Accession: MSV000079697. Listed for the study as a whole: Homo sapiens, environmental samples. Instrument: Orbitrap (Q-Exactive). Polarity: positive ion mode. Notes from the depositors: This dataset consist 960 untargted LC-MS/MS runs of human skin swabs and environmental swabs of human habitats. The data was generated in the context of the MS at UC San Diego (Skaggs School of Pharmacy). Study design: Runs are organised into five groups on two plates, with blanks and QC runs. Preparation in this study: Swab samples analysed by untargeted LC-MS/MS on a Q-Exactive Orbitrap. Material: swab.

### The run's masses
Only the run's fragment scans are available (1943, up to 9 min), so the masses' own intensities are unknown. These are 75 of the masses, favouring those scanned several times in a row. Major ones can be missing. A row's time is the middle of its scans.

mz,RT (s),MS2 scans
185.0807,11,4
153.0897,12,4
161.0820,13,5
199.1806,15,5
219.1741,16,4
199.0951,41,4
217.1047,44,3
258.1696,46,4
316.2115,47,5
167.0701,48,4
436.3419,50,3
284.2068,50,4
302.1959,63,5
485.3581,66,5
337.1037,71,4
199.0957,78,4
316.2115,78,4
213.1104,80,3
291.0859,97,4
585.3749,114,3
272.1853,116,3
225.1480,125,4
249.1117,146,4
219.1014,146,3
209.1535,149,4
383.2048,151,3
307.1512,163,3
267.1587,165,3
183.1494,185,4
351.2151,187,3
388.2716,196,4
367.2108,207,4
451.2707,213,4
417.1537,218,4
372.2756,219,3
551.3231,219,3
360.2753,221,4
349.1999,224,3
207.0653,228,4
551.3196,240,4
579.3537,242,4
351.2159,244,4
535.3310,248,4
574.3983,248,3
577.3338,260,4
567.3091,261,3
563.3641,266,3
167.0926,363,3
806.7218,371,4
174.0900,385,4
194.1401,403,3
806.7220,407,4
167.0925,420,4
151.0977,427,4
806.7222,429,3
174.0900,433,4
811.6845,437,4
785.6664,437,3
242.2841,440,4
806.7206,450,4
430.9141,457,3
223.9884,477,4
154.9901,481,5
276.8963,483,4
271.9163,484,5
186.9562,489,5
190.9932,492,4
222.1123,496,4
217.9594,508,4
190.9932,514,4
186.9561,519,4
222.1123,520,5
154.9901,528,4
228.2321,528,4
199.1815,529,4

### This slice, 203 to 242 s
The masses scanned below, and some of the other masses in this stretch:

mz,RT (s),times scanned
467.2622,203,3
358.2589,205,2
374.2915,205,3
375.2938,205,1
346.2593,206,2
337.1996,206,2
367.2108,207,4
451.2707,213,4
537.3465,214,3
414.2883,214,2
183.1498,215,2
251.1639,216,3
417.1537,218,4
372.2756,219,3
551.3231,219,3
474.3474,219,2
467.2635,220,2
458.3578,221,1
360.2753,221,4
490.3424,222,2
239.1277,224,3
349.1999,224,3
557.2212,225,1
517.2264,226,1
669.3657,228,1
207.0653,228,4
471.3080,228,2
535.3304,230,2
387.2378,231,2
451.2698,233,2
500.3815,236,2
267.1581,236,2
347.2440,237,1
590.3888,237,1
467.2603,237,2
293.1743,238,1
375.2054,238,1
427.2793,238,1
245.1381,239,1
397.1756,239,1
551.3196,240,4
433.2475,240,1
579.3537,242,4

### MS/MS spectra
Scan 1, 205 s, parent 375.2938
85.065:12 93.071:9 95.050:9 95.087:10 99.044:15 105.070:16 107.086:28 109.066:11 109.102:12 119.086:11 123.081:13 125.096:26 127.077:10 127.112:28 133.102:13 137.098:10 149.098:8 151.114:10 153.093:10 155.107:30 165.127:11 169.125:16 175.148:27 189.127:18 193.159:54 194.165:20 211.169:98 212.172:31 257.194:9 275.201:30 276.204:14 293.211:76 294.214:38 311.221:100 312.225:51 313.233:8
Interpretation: Fragments with one fitting formula: 133.102 C10H13+, 123.081 C8H11O+, 107.086 C8H11+, 105.070 C8H9+, 99.044 C5H7O2+. Formula: undetermined. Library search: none.

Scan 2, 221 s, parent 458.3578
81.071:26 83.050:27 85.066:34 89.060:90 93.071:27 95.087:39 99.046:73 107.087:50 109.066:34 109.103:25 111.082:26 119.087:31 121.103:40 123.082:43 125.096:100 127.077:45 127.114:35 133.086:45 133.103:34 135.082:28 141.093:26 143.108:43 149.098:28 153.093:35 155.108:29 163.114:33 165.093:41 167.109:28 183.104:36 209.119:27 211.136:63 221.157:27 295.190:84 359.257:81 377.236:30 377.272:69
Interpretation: Fragments with one fitting formula: 125.096 C8H13O+, 89.060 C4H9O2+. Commonly read as 89.060 (polyethylene glycol unit), though other structures fit. Formula: undetermined. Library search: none.

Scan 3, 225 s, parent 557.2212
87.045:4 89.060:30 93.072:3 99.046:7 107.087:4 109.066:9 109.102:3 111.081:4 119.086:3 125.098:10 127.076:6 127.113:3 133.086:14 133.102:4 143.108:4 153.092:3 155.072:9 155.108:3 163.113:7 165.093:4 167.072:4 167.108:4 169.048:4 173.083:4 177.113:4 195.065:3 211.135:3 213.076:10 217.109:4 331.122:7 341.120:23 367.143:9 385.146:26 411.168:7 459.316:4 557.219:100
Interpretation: Likely formula C24H38O13 ([M+Na]+, ion C24H38NaO13+). Confidence 0.91.
Structure candidates for C24H38O13 [M+Na]+, most likely first: 0.14 O=C(O)CCCCC(=O)OCCOC(=O)CCCCC(=O)OCCOC(=O)CCCCC(=O)OCCO (in silico); 0.86 not listed

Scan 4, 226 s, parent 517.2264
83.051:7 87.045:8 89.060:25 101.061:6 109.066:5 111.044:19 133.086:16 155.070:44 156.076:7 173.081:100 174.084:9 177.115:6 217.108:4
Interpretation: Tentative composition C24H37O12+. Confidence 0.81.

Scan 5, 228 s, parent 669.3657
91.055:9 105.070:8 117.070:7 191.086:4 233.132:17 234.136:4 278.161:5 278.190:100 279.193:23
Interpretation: Composition C42H50N2NaO4+; not identified further. Confidence 0.91.
Structure candidates for C21H25NO2 [2M+Na]+, most likely first: 0.15 CN(C)CCCC1(OC=O)c2ccccc2CCc2ccccc21 (in silico); 0.85 not listed

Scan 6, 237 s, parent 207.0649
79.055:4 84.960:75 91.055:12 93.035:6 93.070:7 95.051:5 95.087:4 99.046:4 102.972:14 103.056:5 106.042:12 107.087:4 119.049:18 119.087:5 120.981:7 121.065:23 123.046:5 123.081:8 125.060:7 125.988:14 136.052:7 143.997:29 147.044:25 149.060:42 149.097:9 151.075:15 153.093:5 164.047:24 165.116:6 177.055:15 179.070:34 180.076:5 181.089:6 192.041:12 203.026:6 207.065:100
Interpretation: Precursor loses CO to 179.070, CH2O to 177.055, C2H4O2 to 147.044, C3H2O3 to 121.065. Tentative composition C11H11O4+. Confidence 0.81.

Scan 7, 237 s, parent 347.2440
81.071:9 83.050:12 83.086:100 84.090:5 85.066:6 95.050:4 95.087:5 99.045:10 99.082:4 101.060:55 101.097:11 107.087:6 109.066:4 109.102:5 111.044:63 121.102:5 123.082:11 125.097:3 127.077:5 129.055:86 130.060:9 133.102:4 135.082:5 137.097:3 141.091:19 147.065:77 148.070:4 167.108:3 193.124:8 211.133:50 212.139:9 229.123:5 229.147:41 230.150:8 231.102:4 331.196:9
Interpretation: Likely formula C18H34O6 ([M+H]+, ion C18H35O6+). Confidence 0.97.
Structure candidates for C18H34O6 [M+H]+, most likely first: 0.21 bis(6-hydroxyhexyl) hexanedioate, O=C(CCCCC(=O)OCCCCCCO)OCCCCCCO; 0.79 not listed

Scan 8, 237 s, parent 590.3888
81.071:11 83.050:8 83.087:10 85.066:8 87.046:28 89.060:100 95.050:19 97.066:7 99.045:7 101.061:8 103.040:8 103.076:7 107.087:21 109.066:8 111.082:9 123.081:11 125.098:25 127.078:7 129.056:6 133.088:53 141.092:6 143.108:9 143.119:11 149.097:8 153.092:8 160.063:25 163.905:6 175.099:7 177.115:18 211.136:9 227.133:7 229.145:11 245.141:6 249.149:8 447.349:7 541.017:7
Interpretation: Tentative composition C30H56NO10+. This ion alone may not settle the call.

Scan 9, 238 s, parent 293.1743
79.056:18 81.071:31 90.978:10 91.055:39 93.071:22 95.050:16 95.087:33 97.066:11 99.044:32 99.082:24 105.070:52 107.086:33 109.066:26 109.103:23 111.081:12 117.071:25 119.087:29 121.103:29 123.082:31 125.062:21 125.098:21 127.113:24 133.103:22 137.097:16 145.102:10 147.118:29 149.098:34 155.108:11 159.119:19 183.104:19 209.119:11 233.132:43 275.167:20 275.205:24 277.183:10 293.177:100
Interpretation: Fragments with one fitting formula: 107.086 C8H11+, 105.070 C8H9+, 99.044 C5H7O2+, 91.055 C7H7+, 81.071 C6H9+. Commonly read as 91.055 (benzyl or tropylium), though other structures fit. Formula: undetermined. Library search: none.

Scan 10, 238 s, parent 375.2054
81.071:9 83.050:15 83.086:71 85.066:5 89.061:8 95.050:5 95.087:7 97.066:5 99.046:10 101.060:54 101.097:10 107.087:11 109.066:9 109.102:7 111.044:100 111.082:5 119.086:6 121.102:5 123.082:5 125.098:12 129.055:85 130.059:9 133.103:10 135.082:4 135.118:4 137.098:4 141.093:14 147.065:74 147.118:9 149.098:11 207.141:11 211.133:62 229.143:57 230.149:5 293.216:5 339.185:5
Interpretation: Fragments with one fitting formula: 129.055 C6H9O3+, 119.086 C9H11+, 111.044 C6H7O2+, 101.060 C5H9O2+, 83.086 C6H11+. Formula: undetermined. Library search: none.

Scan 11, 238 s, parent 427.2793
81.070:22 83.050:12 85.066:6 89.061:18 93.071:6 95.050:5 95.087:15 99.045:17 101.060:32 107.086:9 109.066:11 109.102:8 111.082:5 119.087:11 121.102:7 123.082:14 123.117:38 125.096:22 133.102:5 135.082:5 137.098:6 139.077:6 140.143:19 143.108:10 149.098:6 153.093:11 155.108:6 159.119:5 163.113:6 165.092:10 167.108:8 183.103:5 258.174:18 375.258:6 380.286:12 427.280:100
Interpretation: Fragments with one fitting formula: 140.143 C9H18N+, 125.096 C8H13O+, 123.117 C9H15+, 101.060 C5H9O2+, 81.070 C6H9+. Formula: undetermined. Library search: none.

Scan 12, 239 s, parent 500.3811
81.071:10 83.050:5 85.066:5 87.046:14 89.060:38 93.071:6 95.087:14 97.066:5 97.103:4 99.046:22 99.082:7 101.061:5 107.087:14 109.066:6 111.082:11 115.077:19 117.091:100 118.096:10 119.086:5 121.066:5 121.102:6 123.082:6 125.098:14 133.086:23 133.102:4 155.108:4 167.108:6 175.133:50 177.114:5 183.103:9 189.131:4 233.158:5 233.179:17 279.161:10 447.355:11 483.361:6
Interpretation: Likely formula C24H50O9 ([M+NH4]+, ion C24H54NO9+). Confidence 0.80.
Structure candidates for C24H50O9 [M+NH4]+, most likely first: 0.10 PPG (8), CC(O)COC(C)COC(C)COC(C)COC(C)COC(C)COC(C)COC(C)CO; 0.90 not listed

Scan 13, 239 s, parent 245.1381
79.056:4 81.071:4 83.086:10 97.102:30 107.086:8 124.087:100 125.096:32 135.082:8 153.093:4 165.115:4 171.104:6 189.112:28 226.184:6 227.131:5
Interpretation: Composition C12H21O5+; not identified further. A better scan would help confirm this.

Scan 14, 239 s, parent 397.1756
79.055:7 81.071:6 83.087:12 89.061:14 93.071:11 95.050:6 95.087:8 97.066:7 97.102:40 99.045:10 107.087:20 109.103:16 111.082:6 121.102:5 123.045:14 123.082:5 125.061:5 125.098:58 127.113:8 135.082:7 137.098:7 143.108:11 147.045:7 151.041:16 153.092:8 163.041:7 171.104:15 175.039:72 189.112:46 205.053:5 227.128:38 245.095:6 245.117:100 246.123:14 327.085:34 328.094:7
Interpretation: Fragments with one fitting formula: 121.102 C9H13+, 99.045 C5H7O2+, 97.102 C7H13+, 95.050 C6H7O+, 93.071 C7H9+. Formula: undetermined. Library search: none.

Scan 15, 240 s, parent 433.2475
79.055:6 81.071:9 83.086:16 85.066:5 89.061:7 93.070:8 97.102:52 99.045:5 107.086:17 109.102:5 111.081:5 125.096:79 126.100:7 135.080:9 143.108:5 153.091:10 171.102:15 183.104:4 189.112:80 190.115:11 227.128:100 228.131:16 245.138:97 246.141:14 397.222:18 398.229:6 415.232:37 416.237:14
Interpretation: Probably not a sample metabolite as such: magnesium adduct ion, MgC18H39N3O5S+. Confidence 0.54.

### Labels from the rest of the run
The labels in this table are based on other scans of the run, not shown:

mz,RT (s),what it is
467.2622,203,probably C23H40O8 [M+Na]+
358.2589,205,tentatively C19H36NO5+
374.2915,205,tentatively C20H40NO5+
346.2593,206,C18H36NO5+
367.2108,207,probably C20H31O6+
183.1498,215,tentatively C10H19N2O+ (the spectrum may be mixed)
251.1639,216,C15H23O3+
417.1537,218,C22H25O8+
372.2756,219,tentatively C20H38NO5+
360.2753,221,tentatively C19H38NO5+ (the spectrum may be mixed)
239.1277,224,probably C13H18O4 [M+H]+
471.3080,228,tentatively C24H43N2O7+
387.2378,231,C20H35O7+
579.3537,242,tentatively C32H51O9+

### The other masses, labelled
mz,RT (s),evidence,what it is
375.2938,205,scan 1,unknown
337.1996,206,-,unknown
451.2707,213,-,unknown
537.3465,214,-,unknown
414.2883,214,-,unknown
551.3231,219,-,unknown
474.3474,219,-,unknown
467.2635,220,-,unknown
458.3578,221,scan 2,unknown
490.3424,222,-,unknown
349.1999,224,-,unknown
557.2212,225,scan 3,probably C24H38O13 [M+Na]+
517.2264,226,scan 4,tentatively C24H37O12+
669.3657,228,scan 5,C42H50N2NaO4+
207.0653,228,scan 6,tentatively C11H11O4+
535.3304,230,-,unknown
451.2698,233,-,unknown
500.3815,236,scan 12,probably C24H50O9 [M+NH4]+
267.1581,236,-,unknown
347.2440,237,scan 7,probably C18H34O6 [M+H]+
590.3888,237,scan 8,tentatively C30H56NO10+
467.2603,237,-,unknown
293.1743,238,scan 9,unknown
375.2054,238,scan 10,unknown
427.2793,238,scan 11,unknown
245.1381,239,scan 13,probably C12H21O5+
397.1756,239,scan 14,unknown
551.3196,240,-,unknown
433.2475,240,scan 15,probably a magnesium adduct ion